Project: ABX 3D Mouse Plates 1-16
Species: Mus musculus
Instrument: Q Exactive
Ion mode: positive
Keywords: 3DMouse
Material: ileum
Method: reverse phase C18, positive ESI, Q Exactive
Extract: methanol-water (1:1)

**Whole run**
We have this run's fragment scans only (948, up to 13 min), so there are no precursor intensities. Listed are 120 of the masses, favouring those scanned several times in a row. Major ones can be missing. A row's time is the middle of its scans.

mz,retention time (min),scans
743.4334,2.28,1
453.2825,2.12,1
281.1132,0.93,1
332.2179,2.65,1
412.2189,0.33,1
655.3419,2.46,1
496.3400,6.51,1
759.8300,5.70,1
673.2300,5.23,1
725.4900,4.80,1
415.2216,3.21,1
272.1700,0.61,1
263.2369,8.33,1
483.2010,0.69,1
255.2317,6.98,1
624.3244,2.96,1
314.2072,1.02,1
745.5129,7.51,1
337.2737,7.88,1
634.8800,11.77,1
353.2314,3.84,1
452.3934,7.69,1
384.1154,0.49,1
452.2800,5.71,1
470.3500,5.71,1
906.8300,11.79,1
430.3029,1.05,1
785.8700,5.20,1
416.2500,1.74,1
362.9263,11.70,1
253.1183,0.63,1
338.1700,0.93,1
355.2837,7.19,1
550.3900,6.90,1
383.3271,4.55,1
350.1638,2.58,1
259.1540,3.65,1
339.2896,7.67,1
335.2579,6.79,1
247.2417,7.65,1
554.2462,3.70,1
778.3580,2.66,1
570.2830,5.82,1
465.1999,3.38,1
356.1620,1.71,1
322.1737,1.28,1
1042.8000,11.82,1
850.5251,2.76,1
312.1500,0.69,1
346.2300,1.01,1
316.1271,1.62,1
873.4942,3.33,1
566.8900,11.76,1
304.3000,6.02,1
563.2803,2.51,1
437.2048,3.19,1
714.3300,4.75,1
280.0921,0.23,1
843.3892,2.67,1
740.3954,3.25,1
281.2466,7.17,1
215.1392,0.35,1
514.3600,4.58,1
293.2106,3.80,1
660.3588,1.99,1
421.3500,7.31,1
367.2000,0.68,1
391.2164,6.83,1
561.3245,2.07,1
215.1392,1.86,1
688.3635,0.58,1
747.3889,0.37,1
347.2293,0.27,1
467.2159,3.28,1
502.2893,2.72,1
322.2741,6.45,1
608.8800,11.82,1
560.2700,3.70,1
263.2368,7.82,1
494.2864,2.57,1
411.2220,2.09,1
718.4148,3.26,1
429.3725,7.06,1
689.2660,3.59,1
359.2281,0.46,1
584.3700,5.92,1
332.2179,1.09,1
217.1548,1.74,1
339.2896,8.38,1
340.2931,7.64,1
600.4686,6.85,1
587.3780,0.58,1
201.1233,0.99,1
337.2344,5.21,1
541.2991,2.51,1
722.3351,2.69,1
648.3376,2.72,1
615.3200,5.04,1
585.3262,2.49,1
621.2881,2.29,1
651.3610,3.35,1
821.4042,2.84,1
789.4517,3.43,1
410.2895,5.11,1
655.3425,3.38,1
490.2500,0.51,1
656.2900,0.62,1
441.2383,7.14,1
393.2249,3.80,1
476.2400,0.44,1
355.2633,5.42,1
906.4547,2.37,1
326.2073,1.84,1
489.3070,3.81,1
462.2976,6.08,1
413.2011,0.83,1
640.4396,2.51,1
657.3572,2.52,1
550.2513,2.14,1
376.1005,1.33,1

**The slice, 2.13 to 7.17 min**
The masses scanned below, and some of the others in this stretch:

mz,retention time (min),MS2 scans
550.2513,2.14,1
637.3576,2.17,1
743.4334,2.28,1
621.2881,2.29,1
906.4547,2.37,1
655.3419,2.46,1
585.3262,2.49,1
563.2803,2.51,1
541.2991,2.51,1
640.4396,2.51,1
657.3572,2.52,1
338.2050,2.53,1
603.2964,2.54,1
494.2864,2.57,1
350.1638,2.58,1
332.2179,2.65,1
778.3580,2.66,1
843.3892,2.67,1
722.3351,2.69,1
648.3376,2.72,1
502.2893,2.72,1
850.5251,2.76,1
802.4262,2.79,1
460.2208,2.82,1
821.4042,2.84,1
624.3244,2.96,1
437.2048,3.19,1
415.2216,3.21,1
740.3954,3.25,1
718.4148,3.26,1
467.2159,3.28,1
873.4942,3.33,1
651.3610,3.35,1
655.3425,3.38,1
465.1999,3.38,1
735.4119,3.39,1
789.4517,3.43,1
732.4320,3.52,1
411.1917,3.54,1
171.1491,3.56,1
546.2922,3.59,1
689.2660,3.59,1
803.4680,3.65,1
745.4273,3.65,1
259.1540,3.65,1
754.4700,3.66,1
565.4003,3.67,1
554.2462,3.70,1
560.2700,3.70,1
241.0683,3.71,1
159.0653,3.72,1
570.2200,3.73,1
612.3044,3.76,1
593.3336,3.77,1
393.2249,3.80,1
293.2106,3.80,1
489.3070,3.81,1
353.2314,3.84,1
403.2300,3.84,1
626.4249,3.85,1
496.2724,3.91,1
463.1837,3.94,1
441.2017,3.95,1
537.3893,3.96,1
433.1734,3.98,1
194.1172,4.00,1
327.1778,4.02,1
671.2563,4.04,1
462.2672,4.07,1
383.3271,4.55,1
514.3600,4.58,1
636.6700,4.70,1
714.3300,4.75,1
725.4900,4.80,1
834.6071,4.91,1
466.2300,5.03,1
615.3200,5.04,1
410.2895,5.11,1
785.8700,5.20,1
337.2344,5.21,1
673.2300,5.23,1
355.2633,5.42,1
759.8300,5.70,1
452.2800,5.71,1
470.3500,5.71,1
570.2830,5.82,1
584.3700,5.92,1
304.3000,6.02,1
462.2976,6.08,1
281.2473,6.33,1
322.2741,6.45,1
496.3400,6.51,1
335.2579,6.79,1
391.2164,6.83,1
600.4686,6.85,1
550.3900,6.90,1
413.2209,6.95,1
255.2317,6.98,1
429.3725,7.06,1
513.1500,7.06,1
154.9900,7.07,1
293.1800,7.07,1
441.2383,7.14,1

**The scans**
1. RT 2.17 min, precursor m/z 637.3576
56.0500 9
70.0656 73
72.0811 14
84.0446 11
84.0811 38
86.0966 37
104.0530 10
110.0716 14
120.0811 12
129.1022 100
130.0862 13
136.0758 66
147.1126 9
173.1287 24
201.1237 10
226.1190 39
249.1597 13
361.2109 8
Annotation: Small ions: 173.1287 C8H17N2O2+, 147.1126 C6H15N2O2+, 136.0758 C8H10NO+, 130.0862 C6H12NO2+, 120.0811 C8H10N+, 110.0716 C5H8N3+, 86.0966 C5H12N+, 84.0811 C5H10N+, 84.0446 C4H6NO+, 72.0811 C4H10N+, 70.0656 C4H8N+, 56.0500 C3H6N+. Possible markers: 136.0758 (tyrosine immonium), 86.0966 (leucine or isoleucine immonium), 84.0811 (lysine or pipecolate immonium).

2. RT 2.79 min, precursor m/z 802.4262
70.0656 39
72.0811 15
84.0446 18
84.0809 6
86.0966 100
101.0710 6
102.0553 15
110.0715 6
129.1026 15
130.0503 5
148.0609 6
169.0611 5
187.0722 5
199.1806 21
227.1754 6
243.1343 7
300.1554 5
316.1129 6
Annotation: Small ions: 169.0611 C7H9N2O3+, 148.0609 C5H10NO4+, 110.0715 C5H8N3+, 102.0553 C4H8NO2+, 101.0710 C4H9N2O+, 86.0966 C5H12N+, 84.0809 C5H10N+, 84.0446 C4H6NO+, 72.0811 C4H10N+, 70.0656 C4H8N+. Possible markers: 86.0966 (leucine or isoleucine immonium), 84.0446 (glutamate or glutamine fragment), 70.0656 (proline immonium).

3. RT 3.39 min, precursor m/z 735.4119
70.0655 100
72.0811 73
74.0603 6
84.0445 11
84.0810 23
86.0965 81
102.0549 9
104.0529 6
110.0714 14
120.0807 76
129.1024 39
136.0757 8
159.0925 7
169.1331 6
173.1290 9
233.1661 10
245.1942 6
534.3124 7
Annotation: Small ions: 173.1290 C8H17N2O2+, 159.0925 C10H11N2+, 136.0757 C8H10NO+, 120.0807 C8H10N+, 110.0714 C5H8N3+, 102.0549 C4H8NO2+, 86.0965 C5H12N+, 84.0810 C5H10N+, 84.0445 C4H6NO+, 74.0603 C3H8NO+, 72.0811 C4H10N+, 70.0655 C4H8N+. Possible markers: 120.0807 (phenylalanine immonium), 86.0965 (leucine or isoleucine immonium), 84.0810 (lysine or pipecolate immonium).

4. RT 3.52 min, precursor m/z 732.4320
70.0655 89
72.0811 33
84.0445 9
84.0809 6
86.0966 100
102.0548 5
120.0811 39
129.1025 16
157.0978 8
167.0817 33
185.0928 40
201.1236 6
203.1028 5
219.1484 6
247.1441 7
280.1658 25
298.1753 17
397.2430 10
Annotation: Likely formula C36H57N7O9 ([M+H]+, ion C36H58N7O9+). A better scan would help confirm this. Estimated probability 0.77.
Annotated peaks: 70.0655 C4H8N+ | 72.0811 C4H10N+ | 84.0445 C4H6NO+ | 84.0809 C5H10N+ | 86.0966 C5H12N+ | 102.0548 C4H8NO2+ | 120.0811 C8H10N+ | 157.0978 C7H13N2O2+ | 167.0817 C8H11N2O2+ | 185.0928 C8H13N2O3+ | 201.1236 C9H17N2O3+ | 203.1028 C8H15N2O4+ | 247.1441 C14H19N2O2+ | 280.1658 C14H22N3O3+ | 397.2430 C18H37O9+

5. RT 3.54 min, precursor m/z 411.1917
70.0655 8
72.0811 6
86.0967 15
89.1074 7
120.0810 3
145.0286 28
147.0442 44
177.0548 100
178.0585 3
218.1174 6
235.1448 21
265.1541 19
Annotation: Likely COc1cc(C=CC(=O)NCCCCNC(=O)C=Cc2ccc(O)cc2)ccc1O (C23H26N2O5, [M+H]+). Estimated probability 0.72. Class: Cinnamic acids and derivatives.
Ranked candidates for C23H26N2O5 [M+H]+: 0.72 COc1cc(C=CC(=O)NCCCCNC(=O)C=Cc2ccc(O)cc2)ccc1O | 0.04 Coumaroyl feruloylputrescine, COc1cc(C=CC(=O)N(CCCCN)C(=O)C=Cc2ccc(O)cc2)ccc1O | 0.24 other
Annotated peaks: 70.0655 C4H8N+ | 72.0811 C4H10N+ | 86.0967 C5H12N+ | 89.1074 C4H13N2+ | 145.0286 C9H5O2+ | 147.0442 C9H7O2+ coumaroyl acylium | 177.0548 C10H9O3+ feruloyl acylium | 218.1174 C13H16NO2+ (piece *CCCCNC(=O)C=Cc1ccc(O)cc1) | 235.1448 C13H19N2O2+ (piece *NCCCCNC(=O)C=Cc1ccc(O)cc1) | 265.1541 C14H21N2O3+

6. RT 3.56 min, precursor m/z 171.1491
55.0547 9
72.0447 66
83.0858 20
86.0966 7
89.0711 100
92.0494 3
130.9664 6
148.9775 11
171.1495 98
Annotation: Likely formula C9H18N2O ([M+H]+, ion C9H19N2O+). Estimated probability 0.89.
Ranked candidates for C9H18N2O [M+H]+: 0.28 3-Cyclohexyl-1,1-dimethylurea, CN(C)C(=O)NC1CCCCC1 | 0.72 other
Annotated peaks: 55.0547 C4H7+ | 72.0447 C3H6NO+ (C6H13N lost) | 83.0858 C6H11+ (C3H8N2O lost) | 86.0966 C5H12N+ (C4H7NO lost) | 89.0711 C3H9N2O+ (C6H10 lost) | 171.1495 precursor

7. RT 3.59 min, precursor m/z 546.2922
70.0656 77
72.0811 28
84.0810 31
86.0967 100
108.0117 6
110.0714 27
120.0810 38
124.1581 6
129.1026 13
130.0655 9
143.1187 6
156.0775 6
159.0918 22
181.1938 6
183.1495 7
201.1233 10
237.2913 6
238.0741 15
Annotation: Tentative composition C27H40N5O7+. Another ion of the same compound would help confirm this. Estimated probability 0.83.
Annotated peaks: 70.0656 C4H8N+ | 72.0811 C4H10N+ | 84.0810 C5H10N+ | 86.0967 C5H12N+ | 110.0714 C5H8N3+ | 120.0810 C8H10N+ | 130.0655 C9H8N+ | 143.1187 C7H15N2O+ | 156.0775 C6H10N3O2+ | 159.0918 C10H11N2+ | 183.1495 C10H19N2O+ | 201.1233 C9H17N2O3+ | 238.0741 C14H10N2O2+•

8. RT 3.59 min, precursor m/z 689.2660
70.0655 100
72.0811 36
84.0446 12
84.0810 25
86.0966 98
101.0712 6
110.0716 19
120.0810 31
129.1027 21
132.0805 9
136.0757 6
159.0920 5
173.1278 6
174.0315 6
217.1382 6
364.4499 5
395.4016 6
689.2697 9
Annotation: Small ions: 159.0920 C10H11N2+, 136.0757 C8H10NO+, 132.0805 C9H10N+, 120.0810 C8H10N+, 110.0716 C5H8N3+, 101.0712 C4H9N2O+, 86.0966 C5H12N+, 84.0810 C5H10N+, 84.0446 C4H6NO+, 72.0811 C4H10N+, 70.0655 C4H8N+. Possible markers: 120.0810 (phenylalanine immonium), 110.0716 (histidine immonium), 86.0966 (leucine or isoleucine immonium). Ranked ion formulas (unconfirmed): C32H41N4O13+ 0.08.

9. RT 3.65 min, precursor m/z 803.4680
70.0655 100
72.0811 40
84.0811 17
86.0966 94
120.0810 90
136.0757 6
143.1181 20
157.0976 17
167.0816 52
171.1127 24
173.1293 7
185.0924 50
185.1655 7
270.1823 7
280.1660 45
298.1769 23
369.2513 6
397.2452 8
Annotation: Tentative composition C39H63N8O10+. Estimated probability 0.59.
Annotated peaks: 70.0655 C4H8N+ | 72.0811 C4H10N+ | 84.0811 C5H10N+ | 86.0966 C5H12N+ | 120.0810 C8H10N+ | 136.0757 C8H10NO+ | 143.1181 C7H15N2O+ | 157.0976 C7H13N2O2+ | 167.0816 C8H11N2O2+ | 171.1127 C8H15N2O2+ | 173.1293 C8H17N2O2+ | 185.0924 C8H13N2O3+ | 185.1655 C10H21N2O+ | 270.1823 C13H24N3O3+ | 280.1660 C14H22N3O3+

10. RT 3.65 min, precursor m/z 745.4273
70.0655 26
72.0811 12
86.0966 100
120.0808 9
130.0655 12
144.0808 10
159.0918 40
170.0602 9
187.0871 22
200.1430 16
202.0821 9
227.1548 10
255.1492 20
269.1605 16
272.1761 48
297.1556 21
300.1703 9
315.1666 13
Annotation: Tentative composition C36H57N8O9+. Estimated probability 0.53.
Annotated peaks: 70.0655 C4H8N+ | 72.0811 C4H10N+ | 86.0966 C5H12N+ | 120.0808 C8H10N+ | 130.0655 C9H8N+ | 144.0808 C10H10N+ | 159.0918 C10H11N2+ | 170.0602 C11H8NO+ | 187.0871 C11H11N2O+ | 200.1430 C14H18N+ | 202.0821 C7H12N3O4+ | 227.1548 C15H19N2+ | 255.1492 C16H19N2O+ | 272.1761 C16H22N3O+ | 300.1703 C17H22N3O2+ | 315.1666 C13H23N4O5+

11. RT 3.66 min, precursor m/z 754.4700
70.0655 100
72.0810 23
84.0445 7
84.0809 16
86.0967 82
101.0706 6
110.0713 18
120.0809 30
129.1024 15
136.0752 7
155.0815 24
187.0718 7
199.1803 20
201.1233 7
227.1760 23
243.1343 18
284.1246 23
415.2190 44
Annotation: Likely formula C36H63N7O10 ([M+H]+, ion C36H64N7O10+). A better scan would help confirm this. Estimated probability 0.86.
Annotated peaks: 70.0655 C4H8N+ | 72.0810 C4H10N+ | 84.0445 C4H6NO+ | 84.0809 C5H10N+ | 86.0967 C5H12N+ | 101.0706 C4H9N2O+ | 110.0713 C5H8N3+ | 120.0809 C8H10N+ | 136.0752 C8H10NO+ | 155.0815 C7H11N2O2+ | 187.0718 C7H11N2O4+ | 199.1803 C11H23N2O+ | 201.1233 C9H17N2O3+ | 227.1760 C12H23N2O2+ | 243.1343 C11H19N2O4+ | 284.1246 C12H18N3O5+ | 415.2190 C18H31N4O7+

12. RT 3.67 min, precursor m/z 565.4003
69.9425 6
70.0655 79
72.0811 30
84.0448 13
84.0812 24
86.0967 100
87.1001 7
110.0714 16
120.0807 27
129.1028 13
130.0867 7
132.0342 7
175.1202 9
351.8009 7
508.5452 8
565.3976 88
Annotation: Small ions: 130.0867 C6H12NO2+, 120.0807 C8H10N+, 110.0714 C5H8N3+, 86.0967 C5H12N+, 84.0812 C5H10N+, 84.0448 C4H6NO+, 72.0811 C4H10N+, 70.0655 C4H8N+. Possible markers: 120.0807 (phenylalanine immonium), 110.0714 (histidine immonium), 86.0967 (leucine or isoleucine immonium). Ranked ion formulas (unconfirmed): C35H53N2O4+ 0.43.

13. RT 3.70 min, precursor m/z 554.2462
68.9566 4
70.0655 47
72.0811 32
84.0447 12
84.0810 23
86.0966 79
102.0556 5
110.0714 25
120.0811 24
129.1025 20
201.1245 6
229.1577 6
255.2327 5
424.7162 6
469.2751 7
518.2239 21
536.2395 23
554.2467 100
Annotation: Small ions: 120.0811 C8H10N+, 110.0714 C5H8N3+, 102.0556 C4H8NO2+, 86.0966 C5H12N+, 84.0810 C5H10N+, 84.0447 C4H6NO+, 72.0811 C4H10N+, 70.0655 C4H8N+. Possible markers: 120.0811 (phenylalanine immonium), 110.0714 (histidine immonium), 86.0966 (leucine or isoleucine immonium). Ranked ion formulas (unconfirmed): C27H37N3NaO8+ 0.27.

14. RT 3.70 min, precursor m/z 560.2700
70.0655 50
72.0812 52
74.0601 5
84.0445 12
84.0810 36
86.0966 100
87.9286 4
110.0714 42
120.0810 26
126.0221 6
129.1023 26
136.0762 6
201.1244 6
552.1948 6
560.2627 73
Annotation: Small ions: 136.0762 C8H10NO+, 120.0810 C8H10N+, 110.0714 C5H8N3+, 86.0966 C5H12N+, 84.0810 C5H10N+, 84.0445 C4H6NO+, 74.0601 C3H8NO+, 72.0812 C4H10N+, 70.0655 C4H8N+. Possible markers: 120.0810 (phenylalanine immonium), 110.0714 (histidine immonium), 86.0966 (leucine or isoleucine immonium).

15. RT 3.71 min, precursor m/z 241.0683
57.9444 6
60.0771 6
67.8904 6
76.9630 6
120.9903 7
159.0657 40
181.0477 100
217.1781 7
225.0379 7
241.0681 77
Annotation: [M+Na]+ of C9H14O6; best candidate, uncertain: triacetin, CC(=O)OCC(COC(C)=O)OC(C)=O. Estimated probability 0.55.
Ranked candidates for C9H14O6 [M+Na]+: 0.55 triacetin, CC(=O)OCC(COC(C)=O)OC(C)=O | 0.05 dimethyl 3-acetyloxypentanedioate, COC(=O)CC(CC(=O)OC)OC(C)=O | 0.40 other
Annotated peaks: 120.9903 C4H2NaO3+ | 159.0657 C7H11O4+ (C2H3NaO2 lost) | 181.0477 C7H10NaO4+ (C2H4O2 lost) | 225.0379 C8H10NaO6+ (CH4 lost) | 241.0681 precursor

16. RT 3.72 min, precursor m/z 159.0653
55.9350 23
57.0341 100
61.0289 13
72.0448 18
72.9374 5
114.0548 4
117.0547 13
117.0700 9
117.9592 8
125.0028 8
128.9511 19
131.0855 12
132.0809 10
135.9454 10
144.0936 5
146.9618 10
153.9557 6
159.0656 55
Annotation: Tentative composition C7H11O4+. Possibly formed in the source. Estimated probability 0.74.
Annotated peaks: 57.0341 C3H5O+ | 61.0289 C2H5O2+ (C5H6O2 lost) | 117.0547 C5H9O3+ (C2H2O lost) | 159.0656 precursor

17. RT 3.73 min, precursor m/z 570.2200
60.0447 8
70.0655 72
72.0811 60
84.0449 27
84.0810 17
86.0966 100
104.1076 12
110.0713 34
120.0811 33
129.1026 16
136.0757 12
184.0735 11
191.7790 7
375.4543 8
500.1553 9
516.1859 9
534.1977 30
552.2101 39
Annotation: Mass differences fit H2O to 552.2101. Small ions: 136.0757 C8H10NO+, 120.0811 C8H10N+, 110.0713 C5H8N3+, 104.1076 C5H14NO+, 86.0966 C5H12N+, 84.0810 C5H10N+, 84.0449 C4H6NO+, 72.0811 C4H10N+, 70.0655 C4H8N+, 60.0447 C2H6NO+. Possible markers: 120.0811 (phenylalanine immonium), 110.0713 (histidine immonium), 84.0810 (lysine or pipecolate immonium). Ranked ion formulas (unconfirmed): C27H32N5O9+ 0.14.

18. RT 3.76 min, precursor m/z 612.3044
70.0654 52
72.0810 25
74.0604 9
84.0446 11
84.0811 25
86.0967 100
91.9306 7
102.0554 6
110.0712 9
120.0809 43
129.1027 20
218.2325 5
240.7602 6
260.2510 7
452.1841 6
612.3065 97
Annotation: Small ions: 120.0809 C8H10N+, 110.0712 C5H8N3+, 102.0554 C4H8NO2+, 86.0967 C5H12N+, 84.0811 C5H10N+, 84.0446 C4H6NO+, 74.0604 C3H8NO+, 72.0810 C4H10N+, 70.0654 C4H8N+. Possible markers: 120.0809 (phenylalanine immonium), 86.0967 (leucine or isoleucine immonium), 84.0811 (lysine or pipecolate immonium). Ranked ion formulas (unconfirmed): C34H43N3NaO6+ 0.10.

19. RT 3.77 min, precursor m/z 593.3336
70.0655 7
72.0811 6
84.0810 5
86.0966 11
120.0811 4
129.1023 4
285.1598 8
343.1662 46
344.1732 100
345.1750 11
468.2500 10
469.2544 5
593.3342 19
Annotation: Likely formula C33H44N4O6 ([M+H]+, ion C33H45N4O6+). Estimated probability 0.74. Class: Tetrapyrroles and derivatives.
Ranked candidates for C33H44N4O6 [M+H]+: 0.16 CCC1=C(C)C(Cc2[nH]c(C=C3N=C(CC4NC(=O)C(C)C4CC)C(C)=C3CCC(=O)O)c(CCC(=O)O)c2C)NC1=O (in silico) | 0.84 other
Annotated peaks: 70.0655 C4H8N+ | 72.0811 C4H10N+ | 84.0810 C5H10N+ | 86.0966 C5H12N+ | 120.0811 C8H10N+ | 285.1598 C17H21N2O2+ | 343.1662 C19H23N2O4+ | 344.1732 C19H24N2O4+• | 468.2500 C26H34N3O5+ | 593.3342 precursor

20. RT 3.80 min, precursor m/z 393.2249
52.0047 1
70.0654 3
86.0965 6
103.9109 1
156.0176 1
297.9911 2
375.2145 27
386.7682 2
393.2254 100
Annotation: Mass differences fit H2O to 375.2145. Small ions: 86.0965 C5H12N+, 70.0654 C4H8N+. Possible markers: 86.0965 (leucine or isoleucine immonium).

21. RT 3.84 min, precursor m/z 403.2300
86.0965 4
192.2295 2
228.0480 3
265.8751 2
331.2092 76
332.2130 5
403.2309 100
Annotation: Tentative composition C18H36NaO8+. Estimated probability 0.66.
Ranked candidates for C18H36O8 [M+Na]+: 0.18 CC(O)COC(C)COC(C)COC(C)COC(C)COCCC(=O)O | 0.11 CCC(C)COCCOCCOCCOCCOCCOCCC(=O)O | 0.03 CC(O)COC(C)COC(C)COC(C)COC(C)COC(C)C(=O)O (in silico) | 0.68 other
Annotated peaks: 331.2092 C15H32NaO6+ (C3H4O2 lost) | 403.2309 precursor

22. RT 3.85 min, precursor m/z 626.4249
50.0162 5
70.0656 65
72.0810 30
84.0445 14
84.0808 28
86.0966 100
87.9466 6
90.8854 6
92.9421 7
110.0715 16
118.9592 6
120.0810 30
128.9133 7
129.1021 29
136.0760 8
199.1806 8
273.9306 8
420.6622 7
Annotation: Likely formula C30H55N7O7 ([M+H]+, ion C30H56N7O7+). Estimated probability 0.89. Class: Carboxylic acids and derivatives. A better scan would help confirm this.
Annotated peaks: 70.0656 C4H8N+ | 72.0810 C4H10N+ | 84.0445 C4H6NO+ | 84.0808 C5H10N+ | 86.0966 C5H12N+ | 110.0715 C5H8N3+ | 120.0810 C8H10N+ | 136.0760 C8H10NO+ | 199.1806 C11H23N2O+

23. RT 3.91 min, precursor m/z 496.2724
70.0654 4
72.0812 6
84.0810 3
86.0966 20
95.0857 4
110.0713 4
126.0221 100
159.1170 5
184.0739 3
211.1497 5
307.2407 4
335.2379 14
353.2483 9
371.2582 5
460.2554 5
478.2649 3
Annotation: Likely formula C26H41NO6S ([M+H]+, ion C26H42NO6S+). Estimated probability 0.82.
Annotated peaks: 70.0654 C4H8N+ | 72.0812 C4H10N+ | 86.0966 C5H12N+ | 95.0857 C7H11+ | 126.0221 C2H8NO3S+ | 159.1170 C12H15+ | 335.2379 C24H31O+ | 353.2483 C24H33O2+ | 371.2582 C24H35O3+

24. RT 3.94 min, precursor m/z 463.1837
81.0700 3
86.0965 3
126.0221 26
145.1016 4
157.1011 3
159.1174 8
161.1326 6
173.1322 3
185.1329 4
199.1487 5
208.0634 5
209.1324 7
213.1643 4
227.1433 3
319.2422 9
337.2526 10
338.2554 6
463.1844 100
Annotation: [M+Na]+ of C24H28N2O6; best candidate, uncertain: Diferuloyl putrescine, COc1cc(C=CC(=O)NCCCCNC(=O)C=Cc2ccc(O)c(OC)c2)ccc1O. A better scan would help confirm this. Estimated probability 0.61.
Ranked candidates for C24H28N2O6 [M+Na]+: 0.61 Diferuloyl putrescine, COc1cc(C=CC(=O)NCCCCNC(=O)C=Cc2ccc(O)c(OC)c2)ccc1O | 0.04 COc1ccc(C=CC(=O)NCCCCNC(=O)C=Cc2ccc(OC)c(O)c2)cc1O | 0.35 other
Annotated peaks: 81.0700 C6H9+ | 86.0965 C5H12N+ | 145.1016 C11H13+ | 157.1011 C12H13+ | 159.1174 C12H15+ | 161.1326 C12H17+ | 173.1322 C13H17+ | 185.1329 C14H17+ | 199.1487 C15H19+ | 208.0634 C13H8N2O+• | 209.1324 C16H17+ | 213.1643 C16H21+ | 227.1433 C16H19O+ | 463.1844 precursor

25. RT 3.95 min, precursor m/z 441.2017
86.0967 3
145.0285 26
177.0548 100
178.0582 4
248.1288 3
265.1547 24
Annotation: Elutes with scan 24, and the two masses fit one molecule, C24H28N2O6, as [M+Na]+ there and [M+H]+ here. C24H28N2O6, [M+H]+: Diferuloyl putrescine or an isomer (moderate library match). COc1cc(C=CC(=O)NCCCCNC(=O)C=Cc2ccc(O)c(OC)c2)ccc1O.
Annotated peaks: 145.0285 C9H5O2+ | 177.0548 C10H9O3+ | 248.1288 C14H18NO3+ | 265.1547 C14H21N2O3+

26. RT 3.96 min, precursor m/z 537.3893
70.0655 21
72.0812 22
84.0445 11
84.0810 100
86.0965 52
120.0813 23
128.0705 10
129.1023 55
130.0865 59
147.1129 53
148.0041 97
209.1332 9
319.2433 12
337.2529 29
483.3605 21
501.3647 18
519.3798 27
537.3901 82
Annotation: [M+H]+ of C30H52N2O6; probably Lys-CA, CC(CCC(=O)NC(CCCCN)C(=O)O)C1CCC2C3C(O)CC4CC(O)CCC4(C)C3CC(O)C12C or a near isomer. Estimated probability 0.81. Class: Steroids and steroid derivatives.
Ranked candidates for C30H52N2O6 [M+H]+: 0.31 Lys-CA, CC(CCC(=O)NC(CCCCN)C(=O)O)C1CCC2C3C(O)CC4CC(O)CCC4(C)C3CC(O)C12C | 0.69 other
Annotated peaks: 70.0655 C4H8N+ | 72.0812 C4H10N+ | 84.0445 C4H6NO+ | 84.0810 C5H10N+ | 86.0965 C5H12N+ | 120.0813 C8H10N+ | 128.0705 C6H10NO2+ | 130.0865 C6H12NO2+ | 147.1129 C6H15N2O2+ | 209.1332 C16H17+ | 483.3605 C30H47N2O3+ (3 H2O lost) | 519.3798 C30H51N2O5+ (H2O lost) | 537.3901 precursor

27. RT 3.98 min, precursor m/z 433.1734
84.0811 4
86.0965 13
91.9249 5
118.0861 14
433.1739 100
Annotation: [M+Na]+ of C23H26N2O5; best candidate, uncertain: COc1cc(C=CC(=O)NCCCCNC(=O)C=Cc2ccc(O)cc2)ccc1O. Estimated probability 0.68. Class: Cinnamic acids and derivatives. Another ion of the same compound would help confirm this.
Annotated peaks: 84.0811 C5H10N+ | 86.0965 C5H12N+ | 118.0861 C5H12NO2+ | 433.1739 precursor

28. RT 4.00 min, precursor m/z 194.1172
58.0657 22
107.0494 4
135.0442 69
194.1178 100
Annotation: [M]+ of C11H16NO2; best candidate, uncertain: (4-carboxyphenyl)methyl-trimethylazanium, C[N+](C)(C)Cc1ccc(C(=O)O)cc1. Estimated probability 0.58.
Ranked candidates for C11H16NO2 [M]+: 0.58 (4-carboxyphenyl)methyl-trimethylazanium, C[N+](C)(C)Cc1ccc(C(=O)O)cc1 | 0.06 (3-carboxyphenyl)methyl-trimethylazanium, C[N+](C)(C)Cc1cccc(C(=O)O)c1 | 0.36 other
Annotated peaks: 58.0657 C3H8N+ | 107.0494 C7H7O+ (C4H9NO lost) | 135.0442 C8H7O2+ (C3H9N lost) | 194.1178 precursor

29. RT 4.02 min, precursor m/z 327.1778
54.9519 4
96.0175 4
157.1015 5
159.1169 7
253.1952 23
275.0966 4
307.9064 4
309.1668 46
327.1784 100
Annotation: Tentative composition C15H28NaO6+. A better scan would help confirm this. Estimated probability 0.88.
Annotated peaks: 157.1015 C12H13+ | 159.1169 C12H15+ | 309.1668 C15H26NaO5+ (H2O lost) | 327.1784 precursor

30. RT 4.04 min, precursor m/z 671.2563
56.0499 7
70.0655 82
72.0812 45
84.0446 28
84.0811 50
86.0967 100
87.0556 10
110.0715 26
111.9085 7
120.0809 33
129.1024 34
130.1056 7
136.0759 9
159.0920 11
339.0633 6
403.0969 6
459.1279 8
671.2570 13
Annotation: Tentative composition C35H40N2NaO10+. Another ion of the same compound would help confirm this. Estimated probability 0.76.
Annotated peaks: 56.0499 C3H6N+ | 70.0655 C4H8N+ | 72.0812 C4H10N+ | 84.0446 C4H6NO+ | 84.0811 C5H10N+ | 86.0967 C5H12N+ | 87.0556 C3H7N2O+ | 120.0809 C8H10N+ | 136.0759 C8H10NO+ | 159.0920 C10H11N2+ | 339.0633 C20H12NaO4+ | 671.2570 precursor

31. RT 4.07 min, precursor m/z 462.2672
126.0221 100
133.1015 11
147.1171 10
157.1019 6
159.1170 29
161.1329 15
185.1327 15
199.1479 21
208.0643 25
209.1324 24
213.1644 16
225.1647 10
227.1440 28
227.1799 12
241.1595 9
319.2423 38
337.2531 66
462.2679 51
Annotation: Tentative composition C26H40NO4S+. Estimated probability 0.64.
Annotated peaks: 126.0221 C2H8NO3S+ | 133.1015 C10H13+ | 147.1171 C11H15+ | 157.1019 C12H13+ | 159.1170 C12H15+ | 161.1329 C12H17+ | 185.1327 C14H17+ | 199.1479 C15H19+ | 208.0643 C7H14NO4S+ | 209.1324 C16H17+ | 213.1644 C16H21+ | 225.1647 C17H21+ | 227.1440 C16H19O+ | 227.1799 C17H23+ | 241.1595 C17H21O+ | 319.2423 C24H31+ | 337.2531 C24H33O+ | 462.2679 precursor

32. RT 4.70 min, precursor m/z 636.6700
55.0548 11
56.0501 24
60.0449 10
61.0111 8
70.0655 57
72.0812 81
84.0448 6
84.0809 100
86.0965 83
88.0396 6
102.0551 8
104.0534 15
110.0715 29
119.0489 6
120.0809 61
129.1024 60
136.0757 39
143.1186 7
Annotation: Small ions: 143.1186 C7H15N2O+, 136.0757 C8H10NO+, 120.0809 C8H10N+, 110.0715 C5H8N3+, 102.0551 C4H8NO2+, 88.0396 C3H6NO2+, 86.0965 C5H12N+, 84.0809 C5H10N+, 84.0448 C4H6NO+, 72.0812 C4H10N+, 70.0655 C4H8N+, 60.0449 C2H6NO+, 56.0501 C3H6N+, 55.0548 C4H7+. Possible markers: 136.0757 (tyrosine immonium), 120.0809 (phenylalanine immonium), 110.0715 (histidine immonium).

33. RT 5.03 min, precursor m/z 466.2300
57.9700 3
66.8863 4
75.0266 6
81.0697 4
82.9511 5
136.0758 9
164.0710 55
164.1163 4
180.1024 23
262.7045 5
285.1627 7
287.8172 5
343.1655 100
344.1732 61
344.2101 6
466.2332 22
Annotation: Small ions: 136.0758 C8H10NO+.

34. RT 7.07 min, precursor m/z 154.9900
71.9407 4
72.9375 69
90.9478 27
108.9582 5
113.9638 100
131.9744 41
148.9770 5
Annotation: Likely inorganic or metal-containing ion. Estimated probability 0.80.

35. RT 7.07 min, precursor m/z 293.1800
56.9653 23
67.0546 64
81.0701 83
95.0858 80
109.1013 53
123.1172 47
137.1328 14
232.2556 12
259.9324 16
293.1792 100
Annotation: Small ions: 137.1328 C10H17+, 123.1172 C9H15+, 109.1013 C8H13+, 95.0858 C7H11+, 81.0701 C6H9+, 67.0546 C5H7+. Ranked ion formulas (unconfirmed): C15H25N4S+ 0.23.

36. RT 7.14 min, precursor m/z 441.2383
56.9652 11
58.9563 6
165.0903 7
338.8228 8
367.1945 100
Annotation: Tentative composition C25H33N2O5+. Much of the strong signal is not assigned to this ion.

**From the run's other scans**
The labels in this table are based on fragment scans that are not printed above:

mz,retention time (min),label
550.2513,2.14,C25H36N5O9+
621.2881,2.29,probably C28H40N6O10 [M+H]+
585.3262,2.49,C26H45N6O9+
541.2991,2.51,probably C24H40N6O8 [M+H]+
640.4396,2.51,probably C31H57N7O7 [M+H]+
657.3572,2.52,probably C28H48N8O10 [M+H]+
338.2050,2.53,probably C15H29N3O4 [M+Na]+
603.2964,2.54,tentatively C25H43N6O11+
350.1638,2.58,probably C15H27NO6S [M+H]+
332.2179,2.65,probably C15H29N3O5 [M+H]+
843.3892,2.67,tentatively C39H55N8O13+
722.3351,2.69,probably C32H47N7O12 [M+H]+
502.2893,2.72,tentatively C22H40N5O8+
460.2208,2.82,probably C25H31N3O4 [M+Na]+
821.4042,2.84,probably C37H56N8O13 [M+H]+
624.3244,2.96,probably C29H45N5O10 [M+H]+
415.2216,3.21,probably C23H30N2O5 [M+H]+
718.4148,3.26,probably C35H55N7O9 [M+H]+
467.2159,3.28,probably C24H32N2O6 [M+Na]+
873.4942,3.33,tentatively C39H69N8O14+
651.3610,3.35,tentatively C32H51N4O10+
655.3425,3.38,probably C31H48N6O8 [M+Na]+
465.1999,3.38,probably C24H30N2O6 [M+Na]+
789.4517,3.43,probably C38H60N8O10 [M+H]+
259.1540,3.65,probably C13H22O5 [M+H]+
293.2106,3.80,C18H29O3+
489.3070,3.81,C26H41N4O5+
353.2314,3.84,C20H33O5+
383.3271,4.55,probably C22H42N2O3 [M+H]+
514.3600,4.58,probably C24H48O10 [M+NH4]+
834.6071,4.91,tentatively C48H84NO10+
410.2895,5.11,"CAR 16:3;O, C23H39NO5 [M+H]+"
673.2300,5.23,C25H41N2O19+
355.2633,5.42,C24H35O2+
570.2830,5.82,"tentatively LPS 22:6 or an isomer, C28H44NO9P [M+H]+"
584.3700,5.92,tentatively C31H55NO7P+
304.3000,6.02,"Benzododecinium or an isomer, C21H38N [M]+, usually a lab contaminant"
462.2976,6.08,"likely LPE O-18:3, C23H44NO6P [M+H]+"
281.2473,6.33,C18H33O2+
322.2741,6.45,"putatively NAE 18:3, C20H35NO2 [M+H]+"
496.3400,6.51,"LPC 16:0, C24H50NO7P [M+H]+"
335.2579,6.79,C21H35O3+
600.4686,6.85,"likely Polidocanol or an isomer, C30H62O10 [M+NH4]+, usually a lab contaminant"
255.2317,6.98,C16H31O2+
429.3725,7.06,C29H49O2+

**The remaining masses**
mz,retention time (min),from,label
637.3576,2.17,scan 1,unknown
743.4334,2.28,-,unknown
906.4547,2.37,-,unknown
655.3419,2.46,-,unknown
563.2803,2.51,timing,probably [M+Na]+ of the molecule that gives 541.2991 (C24H40N6O8)
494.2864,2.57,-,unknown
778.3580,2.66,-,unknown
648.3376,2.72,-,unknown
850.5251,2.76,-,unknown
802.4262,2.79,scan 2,unknown
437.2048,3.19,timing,probably [M+Na]+ of the molecule that gives 415.2216 (C23H30N2O5)
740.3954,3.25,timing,probably [M+Na]+ of the molecule that gives 718.4148 (C35H55N7O9)
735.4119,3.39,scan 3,unknown
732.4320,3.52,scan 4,probably C36H57N7O9 [M+H]+
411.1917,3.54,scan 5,"likely COc1cc(C=CC(=O)NCCCCNC(=O)C=Cc2ccc(O)cc2)ccc1O, C23H26N2O5 [M+H]+"
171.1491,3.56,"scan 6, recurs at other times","probably C9H18N2O [M+H]+ (perhaps background, or a peak's tail)"
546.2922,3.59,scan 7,tentatively C27H40N5O7+
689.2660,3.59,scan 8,unknown
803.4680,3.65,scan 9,tentatively C39H63N8O10+
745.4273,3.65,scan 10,tentatively C36H57N8O9+
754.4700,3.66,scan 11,probably C36H63N7O10 [M+H]+
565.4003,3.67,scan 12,unknown
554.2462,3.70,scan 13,unknown
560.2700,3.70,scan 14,unknown
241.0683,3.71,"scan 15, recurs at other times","tentatively triacetin, C9H14O6 [M+Na]+ (perhaps background, or a peak's tail)"
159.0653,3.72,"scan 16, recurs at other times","tentatively C7H11O4+ (perhaps background, or a peak's tail)"
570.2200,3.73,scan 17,unknown
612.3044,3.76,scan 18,unknown
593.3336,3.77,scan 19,probably C33H44N4O6 [M+H]+
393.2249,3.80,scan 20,unknown
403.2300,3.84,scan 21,tentatively C18H36NaO8+
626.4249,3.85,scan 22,probably C30H55N7O7 [M+H]+
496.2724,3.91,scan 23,probably C26H41NO6S [M+H]+
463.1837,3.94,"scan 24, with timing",probably [M+Na]+ of the molecule that gives 441.2017 (tentatively Diferuloyl putrescine or an isomer)
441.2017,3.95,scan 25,"tentatively Diferuloyl putrescine or an isomer, C24H28N2O6 [M+H]+"
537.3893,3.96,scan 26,"likely Lys-CA or an isomer, C30H52N2O6 [M+H]+"
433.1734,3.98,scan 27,"tentatively COc1cc(C=CC(=O)NCCCCNC(=O)C=Cc2ccc(O)cc2)ccc1O, C23H26N2O5 [M+Na]+"
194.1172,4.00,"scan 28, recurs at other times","tentatively (4-carboxyphenyl)methyl-trimethylazanium, C11H16NO2 [M]+, usually a lab contaminant (perhaps background, or a peak's tail)"
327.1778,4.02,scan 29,tentatively C15H28NaO6+
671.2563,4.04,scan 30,tentatively C35H40N2NaO10+
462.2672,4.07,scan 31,tentatively C26H40NO4S+
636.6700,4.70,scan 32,unknown
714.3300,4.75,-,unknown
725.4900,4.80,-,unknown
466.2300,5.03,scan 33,unknown
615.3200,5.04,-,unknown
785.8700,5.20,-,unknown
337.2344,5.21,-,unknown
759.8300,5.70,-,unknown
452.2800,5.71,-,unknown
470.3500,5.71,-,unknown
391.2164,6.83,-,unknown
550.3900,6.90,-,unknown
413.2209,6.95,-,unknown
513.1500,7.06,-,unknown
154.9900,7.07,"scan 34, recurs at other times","probably an inorganic or metal-containing ion (perhaps background, or a peak's tail)"
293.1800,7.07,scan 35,unknown
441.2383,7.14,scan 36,tentatively C25H33N2O5+ (the spectrum may be mixed)

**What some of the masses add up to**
- At 2.51 min, 2 masses probably come from one molecule, C24H40N6O8: 541.2991 [M+H]+ and 563.2803 [M+Na]+.
- At 3.21 min, 2 masses probably come from one molecule, C23H30N2O5: 415.2216 [M+H]+ and 437.2048 [M+Na]+.
- At 3.26 min, 2 masses probably come from one molecule, C35H55N7O9: 718.4148 [M+H]+ and 740.3954 [M+Na]+.
- At 3.95 min, 2 masses probably come from one molecule, tentatively Diferuloyl putrescine or an isomer (C24H28N2O6): 441.2017 [M+H]+ and 463.1837 [M+Na]+.